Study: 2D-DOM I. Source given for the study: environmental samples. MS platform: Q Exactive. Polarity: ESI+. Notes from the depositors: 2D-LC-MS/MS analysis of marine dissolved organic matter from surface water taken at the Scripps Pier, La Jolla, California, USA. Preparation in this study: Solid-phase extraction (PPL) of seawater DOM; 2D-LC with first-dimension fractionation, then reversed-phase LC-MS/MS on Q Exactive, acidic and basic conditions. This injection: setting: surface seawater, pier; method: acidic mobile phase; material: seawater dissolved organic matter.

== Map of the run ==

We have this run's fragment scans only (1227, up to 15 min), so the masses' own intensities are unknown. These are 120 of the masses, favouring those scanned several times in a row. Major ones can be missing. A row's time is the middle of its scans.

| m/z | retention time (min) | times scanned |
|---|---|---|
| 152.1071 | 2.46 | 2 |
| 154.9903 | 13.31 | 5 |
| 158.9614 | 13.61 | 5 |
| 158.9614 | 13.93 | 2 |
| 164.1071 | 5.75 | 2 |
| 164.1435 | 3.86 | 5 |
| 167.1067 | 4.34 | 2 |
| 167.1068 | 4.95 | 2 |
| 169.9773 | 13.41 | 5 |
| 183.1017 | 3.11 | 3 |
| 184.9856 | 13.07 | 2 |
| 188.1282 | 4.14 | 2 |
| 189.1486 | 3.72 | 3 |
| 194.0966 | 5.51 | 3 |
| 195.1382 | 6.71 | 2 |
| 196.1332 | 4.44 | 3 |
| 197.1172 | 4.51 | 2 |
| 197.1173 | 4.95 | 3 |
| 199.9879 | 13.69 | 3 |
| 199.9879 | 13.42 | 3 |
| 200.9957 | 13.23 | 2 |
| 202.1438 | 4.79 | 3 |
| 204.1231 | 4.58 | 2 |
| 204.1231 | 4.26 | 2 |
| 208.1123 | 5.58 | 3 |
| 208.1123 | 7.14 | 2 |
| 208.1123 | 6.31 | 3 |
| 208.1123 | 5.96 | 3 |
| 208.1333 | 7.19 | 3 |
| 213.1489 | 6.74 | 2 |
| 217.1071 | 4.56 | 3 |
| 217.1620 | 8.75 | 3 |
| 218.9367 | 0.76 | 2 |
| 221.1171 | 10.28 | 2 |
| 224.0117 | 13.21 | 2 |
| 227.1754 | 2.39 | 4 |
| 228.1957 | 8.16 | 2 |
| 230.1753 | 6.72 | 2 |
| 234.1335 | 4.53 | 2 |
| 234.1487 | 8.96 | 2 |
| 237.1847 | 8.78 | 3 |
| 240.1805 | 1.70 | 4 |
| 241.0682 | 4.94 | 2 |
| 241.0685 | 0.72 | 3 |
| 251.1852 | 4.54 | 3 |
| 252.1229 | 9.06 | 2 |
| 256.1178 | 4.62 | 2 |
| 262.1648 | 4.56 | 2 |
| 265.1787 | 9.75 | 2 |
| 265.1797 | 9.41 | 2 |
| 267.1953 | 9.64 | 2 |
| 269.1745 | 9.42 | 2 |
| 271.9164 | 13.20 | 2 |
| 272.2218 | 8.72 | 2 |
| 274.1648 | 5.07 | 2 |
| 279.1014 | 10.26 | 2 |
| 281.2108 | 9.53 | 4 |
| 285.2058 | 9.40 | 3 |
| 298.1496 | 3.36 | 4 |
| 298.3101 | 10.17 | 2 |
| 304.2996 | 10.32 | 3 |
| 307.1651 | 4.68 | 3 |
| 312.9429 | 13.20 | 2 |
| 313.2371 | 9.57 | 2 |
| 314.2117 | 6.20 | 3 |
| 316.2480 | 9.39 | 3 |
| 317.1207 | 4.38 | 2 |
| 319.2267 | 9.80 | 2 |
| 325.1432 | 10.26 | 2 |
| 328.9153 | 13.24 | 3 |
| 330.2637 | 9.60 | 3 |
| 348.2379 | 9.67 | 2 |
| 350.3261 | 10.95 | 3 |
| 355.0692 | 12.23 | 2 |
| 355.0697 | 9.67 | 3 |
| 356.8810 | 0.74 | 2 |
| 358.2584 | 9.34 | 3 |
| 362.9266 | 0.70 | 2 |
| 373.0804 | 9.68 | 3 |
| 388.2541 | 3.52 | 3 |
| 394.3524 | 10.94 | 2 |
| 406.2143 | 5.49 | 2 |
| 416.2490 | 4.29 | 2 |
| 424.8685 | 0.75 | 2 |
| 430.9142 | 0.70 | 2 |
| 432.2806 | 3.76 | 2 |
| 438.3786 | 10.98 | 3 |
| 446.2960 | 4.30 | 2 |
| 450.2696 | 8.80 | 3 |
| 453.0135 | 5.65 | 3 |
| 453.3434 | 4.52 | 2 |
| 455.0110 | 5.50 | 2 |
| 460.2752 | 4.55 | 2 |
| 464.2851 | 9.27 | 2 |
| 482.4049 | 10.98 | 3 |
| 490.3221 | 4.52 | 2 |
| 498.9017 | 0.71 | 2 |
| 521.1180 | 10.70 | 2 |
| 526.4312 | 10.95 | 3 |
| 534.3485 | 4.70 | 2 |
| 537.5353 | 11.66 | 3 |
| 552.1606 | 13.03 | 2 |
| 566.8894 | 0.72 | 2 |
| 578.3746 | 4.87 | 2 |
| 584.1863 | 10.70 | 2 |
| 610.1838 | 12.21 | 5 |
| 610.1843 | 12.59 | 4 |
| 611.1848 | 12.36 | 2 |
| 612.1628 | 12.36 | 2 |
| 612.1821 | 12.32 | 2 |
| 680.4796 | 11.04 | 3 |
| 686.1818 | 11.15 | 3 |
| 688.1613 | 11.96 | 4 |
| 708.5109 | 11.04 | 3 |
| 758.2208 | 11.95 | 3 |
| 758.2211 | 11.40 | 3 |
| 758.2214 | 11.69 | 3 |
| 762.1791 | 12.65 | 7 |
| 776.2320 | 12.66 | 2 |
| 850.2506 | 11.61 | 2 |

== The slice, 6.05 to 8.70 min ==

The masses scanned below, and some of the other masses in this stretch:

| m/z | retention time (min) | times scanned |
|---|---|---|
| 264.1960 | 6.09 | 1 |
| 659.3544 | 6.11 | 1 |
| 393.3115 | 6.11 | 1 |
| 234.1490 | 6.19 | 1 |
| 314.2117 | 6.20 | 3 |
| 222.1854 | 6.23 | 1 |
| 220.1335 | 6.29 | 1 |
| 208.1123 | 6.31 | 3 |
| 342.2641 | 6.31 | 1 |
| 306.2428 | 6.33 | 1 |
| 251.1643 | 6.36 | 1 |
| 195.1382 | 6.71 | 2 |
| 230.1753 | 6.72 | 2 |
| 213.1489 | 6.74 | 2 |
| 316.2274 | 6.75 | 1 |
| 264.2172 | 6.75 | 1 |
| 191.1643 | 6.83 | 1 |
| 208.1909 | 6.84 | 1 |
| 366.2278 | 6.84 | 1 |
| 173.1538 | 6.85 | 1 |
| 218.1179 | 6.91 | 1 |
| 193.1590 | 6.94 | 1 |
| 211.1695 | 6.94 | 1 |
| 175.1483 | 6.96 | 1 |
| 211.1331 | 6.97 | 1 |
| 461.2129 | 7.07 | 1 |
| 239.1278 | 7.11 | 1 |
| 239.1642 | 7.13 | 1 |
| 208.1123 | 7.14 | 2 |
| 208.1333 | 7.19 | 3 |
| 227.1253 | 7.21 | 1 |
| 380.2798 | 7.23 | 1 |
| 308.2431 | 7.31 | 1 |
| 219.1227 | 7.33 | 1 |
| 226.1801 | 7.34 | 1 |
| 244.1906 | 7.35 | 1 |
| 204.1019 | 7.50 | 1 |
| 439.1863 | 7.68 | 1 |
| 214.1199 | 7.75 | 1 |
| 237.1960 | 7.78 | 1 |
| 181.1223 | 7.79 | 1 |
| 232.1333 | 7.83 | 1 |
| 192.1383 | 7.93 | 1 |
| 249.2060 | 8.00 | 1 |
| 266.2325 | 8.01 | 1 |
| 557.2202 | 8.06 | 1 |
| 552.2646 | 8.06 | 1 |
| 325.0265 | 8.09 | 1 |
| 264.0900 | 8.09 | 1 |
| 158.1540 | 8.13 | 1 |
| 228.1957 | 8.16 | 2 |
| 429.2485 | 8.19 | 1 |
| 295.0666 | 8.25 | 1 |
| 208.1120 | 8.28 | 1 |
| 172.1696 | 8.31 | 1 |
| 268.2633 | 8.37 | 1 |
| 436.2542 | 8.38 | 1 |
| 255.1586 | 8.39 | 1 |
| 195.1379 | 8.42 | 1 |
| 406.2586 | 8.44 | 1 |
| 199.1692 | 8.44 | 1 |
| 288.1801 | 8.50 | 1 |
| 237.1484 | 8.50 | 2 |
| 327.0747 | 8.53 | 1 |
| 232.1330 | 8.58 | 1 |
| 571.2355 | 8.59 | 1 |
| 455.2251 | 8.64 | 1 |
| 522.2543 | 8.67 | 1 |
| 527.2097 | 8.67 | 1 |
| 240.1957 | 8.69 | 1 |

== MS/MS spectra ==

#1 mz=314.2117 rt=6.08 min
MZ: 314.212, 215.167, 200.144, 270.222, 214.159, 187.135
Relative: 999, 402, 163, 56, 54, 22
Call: Level 4: C20H27NO2 | [M+H]+.
Peaks:
- 200.144: C14H18N+
- 214.159: C15H20N+
- 215.167: C15H21N+•
- 270.222: C19H28N+ (CO2 lost)
- 314.212: precursor

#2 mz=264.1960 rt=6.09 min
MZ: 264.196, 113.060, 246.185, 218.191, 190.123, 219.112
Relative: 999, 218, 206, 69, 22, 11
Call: Ion C16H26NO2+, likely [M+H]+ of C16H25NO2; structure open.
Peaks:
- 113.060: C6H9O2+
- 190.123: C12H16NO+ (C4H10O lost)
- 218.191: C15H24N+ (CH2O2 lost)
- 246.185: C16H24NO+ (H2O lost)
- 264.196: precursor

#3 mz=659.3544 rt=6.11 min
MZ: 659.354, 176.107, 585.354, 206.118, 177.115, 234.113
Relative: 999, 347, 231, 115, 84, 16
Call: Formula candidates: C35H51N2O10+, score 0.09. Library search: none.

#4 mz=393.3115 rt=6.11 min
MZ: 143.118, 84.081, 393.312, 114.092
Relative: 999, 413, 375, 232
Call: The ion is C23H41N2O3+.
Peaks:
- 84.081: C5H10N+
- 114.092: C6H12NO+
- 143.118: C7H15N2O+
- 393.312: precursor

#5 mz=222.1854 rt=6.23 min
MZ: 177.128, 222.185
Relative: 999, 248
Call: The ion is C14H24NO+.
Peaks:
- 177.128: C12H17O+ (C2H7N lost)
- 222.185: precursor

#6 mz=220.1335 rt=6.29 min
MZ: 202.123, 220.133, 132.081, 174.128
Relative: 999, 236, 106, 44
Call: Ion C13H18NO2+, likely [M+H]+ of C13H17NO2; structure open.
Peaks:
- 132.081: C9H10N+ (C4H8O2 lost)
- 174.128: C12H16N+ (CH2O2 lost)
- 202.123: C13H16NO+ (H2O lost)
- 220.133: precursor
Structure candidates for C13H17NO2 [M+H]+, most likely first:
- N-[4-(2-methylpropyl)phenyl]-2-oxopropanamide, CC(=O)C(=O)Nc1ccc(CC(C)C)cc1, p=0.14
- not listed, p=0.86

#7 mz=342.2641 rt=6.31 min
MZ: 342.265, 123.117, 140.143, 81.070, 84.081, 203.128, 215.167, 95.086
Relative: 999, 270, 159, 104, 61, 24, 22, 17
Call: The ion is C19H36NO4+.
Peaks:
- 81.070: C6H9+
- 84.081: C5H10N+
- 95.086: C7H11+
- 123.117: C9H15+
- 140.143: C9H18N+
- 203.128: C10H19O4+
- 342.265: precursor

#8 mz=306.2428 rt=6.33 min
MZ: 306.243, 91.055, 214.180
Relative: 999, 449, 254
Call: The ion is C19H32NO2+.
Peaks:
- 91.055: C7H7+
- 214.180: C12H24NO2+ (C7H8 lost)
- 306.243: precursor

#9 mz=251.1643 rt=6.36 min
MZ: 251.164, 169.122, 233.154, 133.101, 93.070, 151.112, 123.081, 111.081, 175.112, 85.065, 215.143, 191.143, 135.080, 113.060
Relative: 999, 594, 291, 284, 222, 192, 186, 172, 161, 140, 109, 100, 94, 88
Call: The ion is C15H23O3+.
Peaks:
- 85.065: C5H9O+
- 93.070: C7H9+
- 111.081: C7H11O+
- 113.060: C6H9O2+
- 123.081: C8H11O+
- 133.101: C10H13+
- 135.080: C9H11O+
- 151.112: C10H15O+
- 169.122: C10H17O2+ (C5H6O lost)
- 175.112: C12H15O+ (C3H8O2 lost)
- 191.143: C13H19O+ (C2H4O2 lost)
- 215.143: C15H19O+ (2 H2O lost)
- 233.154: C15H21O2+ (H2O lost)
- 251.164: precursor

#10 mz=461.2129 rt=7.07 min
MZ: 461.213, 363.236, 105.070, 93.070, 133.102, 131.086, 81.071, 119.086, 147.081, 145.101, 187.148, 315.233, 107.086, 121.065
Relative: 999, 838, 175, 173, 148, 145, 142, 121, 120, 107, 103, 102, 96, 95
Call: By mass alone: 145.101 C11H13+, 133.102 C10H13+, 131.086 C10H11+, 121.065 C8H9O+, 119.086 C9H11+, 107.086 C8H11+, 105.070 C8H9+, 93.070 C7H9+. Formula: undetermined. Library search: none.

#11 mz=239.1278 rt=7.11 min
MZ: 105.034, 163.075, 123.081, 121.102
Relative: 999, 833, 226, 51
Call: Ion C13H19O4+, likely [M+H]+ of C13H18O4; structure open. Class: Benzene and substituted derivatives.
Peaks:
- 105.034: C7H5O+
- 121.102: C9H13+
- 123.081: C8H11O+
- 163.075: C10H11O2+ (C3H8O2 lost)

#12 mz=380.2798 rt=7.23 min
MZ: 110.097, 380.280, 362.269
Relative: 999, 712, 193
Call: The ion is C22H38NO4+.
Peaks:
- 110.097: C7H12N+
- 362.269: C22H36NO3+ (H2O lost)
- 380.280: precursor

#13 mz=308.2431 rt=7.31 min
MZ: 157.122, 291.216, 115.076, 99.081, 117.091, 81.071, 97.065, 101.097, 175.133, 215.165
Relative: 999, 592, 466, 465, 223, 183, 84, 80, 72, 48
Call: Ion C15H34NO5+, likely [M+NH4]+ of C15H30O5; structure open.
Peaks:
- 81.071: C6H9+
- 97.065: C6H9O+
- 99.081: C6H11O+
- 101.097: C6H13O+
- 115.076: C6H11O2+
- 117.091: C6H13O2+
- 157.122: C9H17O2+
- 175.133: C9H19O3+
- 215.165: C12H23O3+
- 291.216: C15H31O5+ (NH3 lost)

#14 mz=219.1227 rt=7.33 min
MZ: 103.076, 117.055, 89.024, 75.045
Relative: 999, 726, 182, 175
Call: Ion C10H19O5+, likely [M+H]+ of C10H18O5; structure open.
Peaks:
- 75.045: C3H7O2+
- 89.024: C3H5O3+
- 103.076: C5H11O2+
- 117.055: C5H9O3+
Structure candidates for C10H18O5 [M+H]+, most likely first:
- diethyl 2-ethoxy-2-methylpropanedioate, CCOC(=O)C(C)(OCC)C(=O)OCC, p=0.08
- ethyl 4,4-diethoxy-2-oxobutanoate, CCOC(=O)C(=O)CC(OCC)OCC, p=0.07
- ethyl 4,4-diethoxy-3-oxobutanoate, CCOC(=O)CC(=O)C(OCC)OCC, p=0.04
- not listed, p=0.81

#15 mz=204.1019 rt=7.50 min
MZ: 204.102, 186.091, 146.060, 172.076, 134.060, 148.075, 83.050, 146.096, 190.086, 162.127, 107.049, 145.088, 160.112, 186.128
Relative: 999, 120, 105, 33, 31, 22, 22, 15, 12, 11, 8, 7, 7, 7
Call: The ion is C12H14NO2+.
Peaks:
- 83.050: C5H7O+
- 107.049: C7H7O+ (C5H7NO lost)
- 134.060: C8H8NO+ (C4H6O lost)
- 146.060: C9H8NO+ (C3H6O lost)
- 146.096: C10H12N+ (C2H2O2 lost)
- 148.075: C9H10NO+ (C3H4O lost)
- 160.112: C11H14N+ (CO2 lost)
- 172.076: C11H10NO+ (CH4O lost)
- 186.091: C12H12NO+ (H2O lost)
- 190.086: C11H12NO2+ (CH2 lost)
- 204.102: precursor
Structure candidates for C12H13NO2 [M+H]+, most likely first:
- 4-(5-hydroxy-1H-indol-3-yl)butan-2-one, CC(=O)CCc1c[nH]c2ccc(O)cc12, p=0.46
- not listed, p=0.54

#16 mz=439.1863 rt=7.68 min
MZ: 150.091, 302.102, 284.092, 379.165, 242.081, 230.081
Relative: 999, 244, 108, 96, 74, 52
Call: The ion is C24H27N2O6+.
Peaks:
- 150.091: C9H12NO+
- 230.081: C13H12NO3+
- 242.081: C14H12NO3+
- 284.092: C16H14NO4+
- 302.102: C16H16NO5+

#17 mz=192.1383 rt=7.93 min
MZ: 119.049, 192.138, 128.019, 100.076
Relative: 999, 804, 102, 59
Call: The ion is C12H18NO+.
Peaks:
- 100.076: C5H10NO+ (C7H8 lost)
- 119.049: C8H7O+ (C4H11N lost)
- 192.138: precursor

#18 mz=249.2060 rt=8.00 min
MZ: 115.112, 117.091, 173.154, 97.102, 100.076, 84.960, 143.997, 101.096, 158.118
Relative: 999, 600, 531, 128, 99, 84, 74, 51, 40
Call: Ion C13H29O4+, likely [M+H]+ of C13H28O4; structure open. Class: Organooxygen compounds.
Peaks:
- 97.102: C7H13+
- 101.096: C6H13O+
- 115.112: C7H15O+
- 117.091: C6H13O2+
- 173.154: C10H21O2+ (C3H8O2 lost)

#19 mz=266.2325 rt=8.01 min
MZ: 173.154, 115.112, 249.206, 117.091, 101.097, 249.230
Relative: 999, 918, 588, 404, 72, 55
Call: Comes out with scan 18, and together they fit one molecule, C13H28O4, as [M+H]+ there and [M+NH4]+ here. Likely Tri(propylene glycol) butyl ether, CCCCOCC(C)OCC(C)OCC(C)O (C13H28O4, [M+NH4]+).
Peaks:
- 101.097: C6H13O+
- 115.112: C7H15O+ (*C(C)COCCCC)
- 117.091: C6H13O2+ (*CC(C)OCC(C)O)
- 173.154: C10H21O2+ (*C(C)COC(C)COCCCC)
- 249.206: C13H29O4+ (NH3 lost)
Structure candidates for C13H28O4 [M+NH4]+, most likely first:
- Tri(propylene glycol) butyl ether, CCCCOCC(C)OCC(C)OCC(C)O, p=0.71
- 3-[3-(3-butoxypropoxy)propoxy]propan-1-ol, CCCCOCCCOCCCOCCCO, p=0.08
- not listed, p=0.21

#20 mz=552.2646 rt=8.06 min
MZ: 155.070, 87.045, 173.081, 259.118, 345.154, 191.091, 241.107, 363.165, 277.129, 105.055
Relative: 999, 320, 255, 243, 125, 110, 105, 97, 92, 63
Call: Likely CC(O)CC(=O)OC(C)CC(=O)OC(C)CC(=O)OC(C)CC(=O)OC(C)CC(=O)OC(C)CC(=O)O (C24H38O13, [M+NH4]+).
Peaks:
- 87.045: C4H7O2+
- 105.055: C4H9O3+
- 155.070: C8H11O3+
- 173.081: C8H13O4+
- 191.091: C8H15O5+
- 241.107: C12H17O5+
- 259.118: C12H19O6+
- 277.129: C12H21O7+
- 363.165: C16H27O9+
Structure candidates for C24H38O13 [M+NH4]+, most likely first:
- CC(O)CC(=O)OC(C)CC(=O)OC(C)CC(=O)OC(C)CC(=O)OC(C)CC(=O)OC(C)CC(=O)O, p=0.76
- not listed, p=0.24

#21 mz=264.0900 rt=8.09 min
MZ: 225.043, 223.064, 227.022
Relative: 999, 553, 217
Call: Reads as siloxane background ion.

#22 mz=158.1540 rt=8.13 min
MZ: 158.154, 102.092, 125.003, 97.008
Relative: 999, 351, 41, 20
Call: Ion C9H20NO+, likely [M+H]+ of C9H19NO; structure open.
Peaks:
- 102.092: C5H12NO+ (C4H8 lost)
- 158.154: precursor

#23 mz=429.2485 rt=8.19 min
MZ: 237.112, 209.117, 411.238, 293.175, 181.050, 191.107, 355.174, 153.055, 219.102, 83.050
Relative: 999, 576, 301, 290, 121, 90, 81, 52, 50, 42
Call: The ion is C22H37O8+.
Peaks:
- 83.050: C5H7O+
- 153.055: C8H9O3+
- 181.050: C9H9O4+
- 191.107: C12H15O2+
- 209.117: C12H17O3+
- 219.102: C13H15O3+
- 237.112: C13H17O4+
- 293.175: C17H25O4+
- 411.238: C22H35O7+ (H2O lost)

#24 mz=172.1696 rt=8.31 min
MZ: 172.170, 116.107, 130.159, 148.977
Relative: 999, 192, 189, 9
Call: Ion C10H22NO+, likely [M+H]+ of C10H21NO; structure open. Class: Carboxylic acids and derivatives.
Peaks:
- 116.107: C6H14NO+ (C4H8 lost)
- 130.159: C8H20N+ (C2H2O lost)
- 172.170: precursor
Structure candidates for C10H21NO [M+H]+, most likely first:
- N,N-Dibutylacetamide, CCCCN(CCCC)C(C)=O, p=0.17
- not listed, p=0.83

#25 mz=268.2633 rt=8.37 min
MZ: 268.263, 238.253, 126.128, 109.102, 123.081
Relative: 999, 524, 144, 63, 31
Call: The ion is C17H34NO+.
Peaks:
- 109.102: C8H13+
- 123.081: C8H11O+
- 126.128: C8H16N+
- 238.253: C16H32N+ (CH2O lost)
- 268.263: precursor

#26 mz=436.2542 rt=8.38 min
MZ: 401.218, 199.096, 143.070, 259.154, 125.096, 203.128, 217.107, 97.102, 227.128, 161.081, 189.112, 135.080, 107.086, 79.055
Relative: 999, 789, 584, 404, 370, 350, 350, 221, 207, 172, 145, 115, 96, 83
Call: Ion C20H38NO9+, likely [M+NH4]+ of C20H34O9; structure open.
Peaks:
- 79.055: C6H7+
- 97.102: C7H13+
- 107.086: C8H11+
- 125.096: C8H13O+
- 135.080: C9H11O+
- 143.070: C7H11O3+
- 161.081: C7H13O4+
- 189.112: C9H17O4+
- 199.096: C10H15O4+
- 203.128: C10H19O4+
- 217.107: C10H17O5+
- 227.128: C12H19O4+
- 259.154: C13H23O5+
- 401.218: C20H33O8+ (H2O + NH3 lost)

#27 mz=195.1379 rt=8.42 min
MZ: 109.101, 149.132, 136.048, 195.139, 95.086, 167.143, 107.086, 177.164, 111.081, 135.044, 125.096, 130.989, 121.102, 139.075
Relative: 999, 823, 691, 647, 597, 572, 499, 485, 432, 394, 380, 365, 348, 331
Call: Ion C12H19O2+, likely [M+H]+ of C12H18O2; structure open.
Peaks:
- 95.086: C7H11+
- 107.086: C8H11+ (C4H8O2 lost)
- 109.101: C8H13+ (C4H6O2 lost)
- 111.081: C7H11O+ (C5H8O lost)
- 121.102: C9H13+ (C3H6O2 lost)
- 125.096: C8H13O+ (C4H6O lost)
- 139.075: C8H11O2+ (C4H8 lost)
- 149.132: C11H17+ (CH2O2 lost)
- 167.143: C11H19O+ (CO lost)
- 195.139: precursor

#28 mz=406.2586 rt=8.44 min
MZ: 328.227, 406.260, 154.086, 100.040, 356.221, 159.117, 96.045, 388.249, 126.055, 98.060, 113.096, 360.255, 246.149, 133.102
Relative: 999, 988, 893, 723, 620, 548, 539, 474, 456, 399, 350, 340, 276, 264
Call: The ion is C23H36NO5+.
Peaks:
- 96.045: C5H6NO+
- 98.060: C5H8NO+
- 100.040: C4H6NO2+
- 113.096: C7H13O+
- 126.055: C6H8NO2+
- 133.102: C10H13+
- 154.086: C8H12NO2+
- 159.117: C12H15+
- 246.149: C15H20NO2+
- 360.255: C22H34NO3+ (CH2O2 lost)
- 388.249: C23H34NO4+ (H2O lost)
- 406.260: precursor

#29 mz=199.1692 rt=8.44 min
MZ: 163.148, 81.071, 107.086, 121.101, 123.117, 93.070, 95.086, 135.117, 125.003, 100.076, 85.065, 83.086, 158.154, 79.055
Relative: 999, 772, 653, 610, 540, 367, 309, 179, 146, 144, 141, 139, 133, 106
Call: The ion is C12H23O2+.
Peaks:
- 79.055: C6H7+
- 81.071: C6H9+
- 83.086: C6H11+
- 85.065: C5H9O+
- 93.070: C7H9+
- 95.086: C7H11+
- 107.086: C8H11+
- 121.101: C9H13+
- 123.117: C9H15+ (C3H8O2 lost)
- 135.117: C10H15+
- 163.148: C12H19+ (2 H2O lost)

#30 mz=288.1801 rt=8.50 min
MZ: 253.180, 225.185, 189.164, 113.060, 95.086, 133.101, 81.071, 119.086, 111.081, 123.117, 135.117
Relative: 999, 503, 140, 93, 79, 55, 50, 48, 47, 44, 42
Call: Tentative composition C14H26NO5+. This scan alone may not settle the call. Much of the strong signal is not assigned to this ion.

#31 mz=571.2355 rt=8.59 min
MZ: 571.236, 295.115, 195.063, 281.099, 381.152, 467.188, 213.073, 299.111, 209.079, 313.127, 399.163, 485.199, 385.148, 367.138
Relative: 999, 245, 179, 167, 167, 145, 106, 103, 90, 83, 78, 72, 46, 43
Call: Ion C25H40NaO13+, likely [M+Na]+ of C25H40O13; structure open.
Peaks:
- 195.063: C8H12NaO4+
- 209.079: C9H14NaO4+
- 213.073: C8H14NaO5+
- 281.099: C12H18NaO6+
- 295.115: C13H20NaO6+
- 299.111: C12H20NaO7+
- 313.127: C13H22NaO7+
- 367.138: C16H24NaO8+
- 381.152: C17H26NaO8+
- 385.148: C16H26NaO9+
- 399.163: C17H28NaO9+
- 467.188: C21H32NaO10+
- 485.199: C21H34NaO11+ (C4H6O2 lost)
- 571.236: precursor
Structure candidates for C25H40O13 [M+Na]+, most likely first:
- COC(=O)CC(C)OC(=O)CC(C)OC(=O)CC(C)OC(=O)CC(C)OC(=O)CC(C)OC(=O)CC(C)O (in silico), p=0.08
- CCC(O)C(=O)OC(CC)C(=O)OC(CC)C(=O)OC(CC)C(=O)OC(CC)C(=O)OC(CC)C(=O)OC, p=0.05
- not listed, p=0.87

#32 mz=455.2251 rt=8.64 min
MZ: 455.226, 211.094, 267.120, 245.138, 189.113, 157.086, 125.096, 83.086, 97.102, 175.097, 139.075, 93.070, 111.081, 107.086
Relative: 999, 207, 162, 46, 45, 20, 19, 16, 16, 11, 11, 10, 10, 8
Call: Tentative composition C21H36NaO9+.
Peaks:
- 83.086: C6H11+
- 93.070: C7H9+
- 97.102: C7H13+
- 107.086: C8H11+
- 111.081: C7H11O+
- 125.096: C8H13O+
- 139.075: C8H11O2+
- 157.086: C8H13O3+
- 175.097: C8H15O4+
- 189.113: C9H17O4+
- 211.094: C9H16NaO4+
- 267.120: C12H20NaO5+
- 455.226: precursor

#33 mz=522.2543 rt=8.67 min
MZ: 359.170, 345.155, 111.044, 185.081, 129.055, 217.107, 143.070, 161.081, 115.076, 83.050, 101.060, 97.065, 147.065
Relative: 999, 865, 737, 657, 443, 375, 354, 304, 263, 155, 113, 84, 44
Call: Ion C23H40NO12+, likely [M+NH4]+ of C23H36O12; structure open.
Peaks:
- 83.050: C5H7O+
- 97.065: C6H9O+
- 101.060: C5H9O2+
- 111.044: C6H7O2+
- 115.076: C6H11O2+
- 129.055: C6H9O3+
- 143.070: C7H11O3+
- 147.065: C6H11O4+
- 161.081: C7H13O4+
- 185.081: C9H13O4+
- 217.107: C10H17O5+
- 345.155: C16H25O8+
- 359.170: C17H27O8+

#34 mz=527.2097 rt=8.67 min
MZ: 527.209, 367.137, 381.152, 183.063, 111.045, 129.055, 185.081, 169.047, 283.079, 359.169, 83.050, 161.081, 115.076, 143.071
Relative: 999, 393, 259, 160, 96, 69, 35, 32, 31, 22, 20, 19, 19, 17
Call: Comes out with scan 33, and the two masses fit one molecule, C23H36O12, as [M+NH4]+ there and [M+Na]+ here. That would make the ion C23H36NaO12+.
Peaks:
- 83.050: C5H7O+
- 111.045: C6H7O2+
- 115.076: C6H11O2+
- 129.055: C6H9O3+
- 143.071: C7H11O3+
- 161.081: C7H13O4+
- 169.047: C6H10NaO4+
- 183.063: C7H12NaO4+
- 185.081: C9H13O4+
- 283.079: C11H16NaO7+
- 359.169: C15H28NaO8+
- 367.137: C16H24NaO8+
- 381.152: C17H26NaO8+
- 527.209: precursor

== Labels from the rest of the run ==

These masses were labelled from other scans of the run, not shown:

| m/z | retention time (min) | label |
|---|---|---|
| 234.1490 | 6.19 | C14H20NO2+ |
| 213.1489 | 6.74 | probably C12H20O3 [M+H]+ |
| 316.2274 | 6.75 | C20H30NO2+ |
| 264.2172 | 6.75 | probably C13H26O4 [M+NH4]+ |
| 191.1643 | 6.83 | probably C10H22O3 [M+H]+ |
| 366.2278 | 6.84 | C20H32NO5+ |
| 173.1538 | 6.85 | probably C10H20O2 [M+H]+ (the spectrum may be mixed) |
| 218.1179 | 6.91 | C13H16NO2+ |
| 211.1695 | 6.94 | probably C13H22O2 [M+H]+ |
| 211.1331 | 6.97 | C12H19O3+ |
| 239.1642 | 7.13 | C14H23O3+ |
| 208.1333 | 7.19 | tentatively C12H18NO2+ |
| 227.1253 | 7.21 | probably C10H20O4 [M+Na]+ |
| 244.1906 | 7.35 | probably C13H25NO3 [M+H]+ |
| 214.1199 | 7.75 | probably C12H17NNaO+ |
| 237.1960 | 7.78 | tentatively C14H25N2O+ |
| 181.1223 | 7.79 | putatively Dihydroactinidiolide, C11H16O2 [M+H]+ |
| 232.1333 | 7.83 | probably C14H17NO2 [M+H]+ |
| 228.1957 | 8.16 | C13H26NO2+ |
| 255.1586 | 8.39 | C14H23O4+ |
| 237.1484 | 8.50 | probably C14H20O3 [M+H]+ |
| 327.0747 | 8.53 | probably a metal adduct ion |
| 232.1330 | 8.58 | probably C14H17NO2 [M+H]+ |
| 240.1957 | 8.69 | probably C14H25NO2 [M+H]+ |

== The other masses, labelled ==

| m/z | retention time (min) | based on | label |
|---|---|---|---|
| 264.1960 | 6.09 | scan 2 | probably C16H25NO2 [M+H]+ |
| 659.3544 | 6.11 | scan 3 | unknown |
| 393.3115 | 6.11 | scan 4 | C23H41N2O3+ |
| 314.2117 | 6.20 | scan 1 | probably C20H27NO2 [M+H]+ |
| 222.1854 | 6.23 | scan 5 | C14H24NO+ |
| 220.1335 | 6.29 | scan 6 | probably C13H17NO2 [M+H]+ |
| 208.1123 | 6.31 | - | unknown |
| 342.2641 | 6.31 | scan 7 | C19H36NO4+ |
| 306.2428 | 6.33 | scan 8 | C19H32NO2+ |
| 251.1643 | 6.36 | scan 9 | C15H23O3+ |
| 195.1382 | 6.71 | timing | probably [M+H-H2O]+ of the molecule that gives 213.1489 (C12H20O3) |
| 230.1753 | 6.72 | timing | probably [M+NH4]+ of the molecule that gives 213.1489 (C12H20O3) |
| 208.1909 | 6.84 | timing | probably [M+NH4]+ of the molecule that gives 191.1643 (C10H22O3) |
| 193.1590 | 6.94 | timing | probably [M+H-H2O]+ of the molecule that gives 211.1695 (C13H22O2) |
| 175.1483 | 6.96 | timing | probably [M+H-2H2O]+ of the molecule that gives 211.1695 (C13H22O2) |
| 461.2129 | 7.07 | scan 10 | unknown |
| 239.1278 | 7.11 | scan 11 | probably C13H18O4 [M+H]+ |
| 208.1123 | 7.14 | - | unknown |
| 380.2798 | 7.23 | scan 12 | C22H38NO4+ |
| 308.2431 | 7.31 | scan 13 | probably C15H30O5 [M+NH4]+ |
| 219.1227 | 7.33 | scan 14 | probably C10H18O5 [M+H]+ |
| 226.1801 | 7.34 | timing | probably [M+H-H2O]+ of the molecule that gives 244.1906 (C13H25NO3) |
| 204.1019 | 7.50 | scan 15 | C12H14NO2+ |
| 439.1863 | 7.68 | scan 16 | C24H27N2O6+ |
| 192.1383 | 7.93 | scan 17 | C12H18NO+ |
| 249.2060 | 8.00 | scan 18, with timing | probably [M+H]+ of the molecule that gives 266.2325 (likely Tri(propylene glycol) butyl ether), usually a lab contaminant |
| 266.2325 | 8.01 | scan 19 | likely Tri(propylene glycol) butyl ether, C13H28O4 [M+NH4]+, usually a lab contaminant |
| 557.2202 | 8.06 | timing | probably [M+Na]+ of the molecule that gives 552.2646 (C24H38O13), usually a lab contaminant |
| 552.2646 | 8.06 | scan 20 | likely CC(O)CC(=O)OC(C)CC(=O)OC(C)CC(=O)OC(C)CC(=O)OC(C)CC(=O)OC(C)CC(=O)O, C24H38O13 [M+NH4]+, usually a lab contaminant |
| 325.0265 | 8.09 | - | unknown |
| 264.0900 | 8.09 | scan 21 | probably a siloxane background ion |
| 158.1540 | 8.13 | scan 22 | probably C9H19NO [M+H]+ |
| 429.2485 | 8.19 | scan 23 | C22H37O8+ |
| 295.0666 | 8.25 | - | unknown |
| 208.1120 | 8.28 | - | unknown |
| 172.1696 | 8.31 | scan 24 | probably C10H21NO [M+H]+ |
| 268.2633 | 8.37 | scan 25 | C17H34NO+ |
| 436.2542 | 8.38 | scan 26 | probably C20H34O9 [M+NH4]+ |
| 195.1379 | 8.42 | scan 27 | probably C12H18O2 [M+H]+ |
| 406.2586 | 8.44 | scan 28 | C23H36NO5+ |
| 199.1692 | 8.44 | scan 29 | C12H23O2+ |
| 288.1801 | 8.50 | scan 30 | tentatively C14H26NO5+ (the spectrum may be mixed) |
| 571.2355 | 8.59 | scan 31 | probably C25H40O13 [M+Na]+ |
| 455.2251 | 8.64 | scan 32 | tentatively C21H36NaO9+ |
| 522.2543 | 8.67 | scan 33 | probably C23H36O12 [M+NH4]+ |
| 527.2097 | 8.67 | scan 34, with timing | probably [M+Na]+ of the molecule that gives 522.2543 (C23H36O12) |

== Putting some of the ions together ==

- At 6.74 min, 3 masses probably come from one molecule, C12H20O3: 213.1489 [M+H]+, 230.1753 [M+NH4]+ and 195.1382 [M+H-H2O]+.
- At 6.83 min, 2 masses probably come from one molecule, C10H22O3: 191.1643 [M+H]+ and 208.1909 [M+NH4]+.
- At 6.94 min, 3 masses probably come from one molecule, C13H22O2: 211.1695 [M+H]+, 193.1590 [M+H-H2O]+ and 175.1483 [M+H-2H2O]+.
- At 7.35 min, 2 masses probably come from one molecule, C13H25NO3: 244.1906 [M+H]+ and 226.1801 [M+H-H2O]+.
- At 8.01 min, 2 masses probably come from one molecule, likely Tri(propylene glycol) butyl ether (C13H28O4), usually a lab contaminant: 266.2325 [M+NH4]+ and 249.2060 [M+H]+.
- At 8.06 min, 2 masses probably come from one molecule, likely CC(O)CC(=O)OC(C)CC(=O)OC(C)CC(=O)OC(C)CC(=O)OC(C)CC(=O)OC(C)CC(=O)O (C24H38O13), usually a lab contaminant: 552.2646 [M+NH4]+ and 557.2202 [M+Na]+.
- At 8.67 min, 2 masses probably come from one molecule, C23H36O12: 522.2543 [M+NH4]+ and 527.2097 [M+Na]+.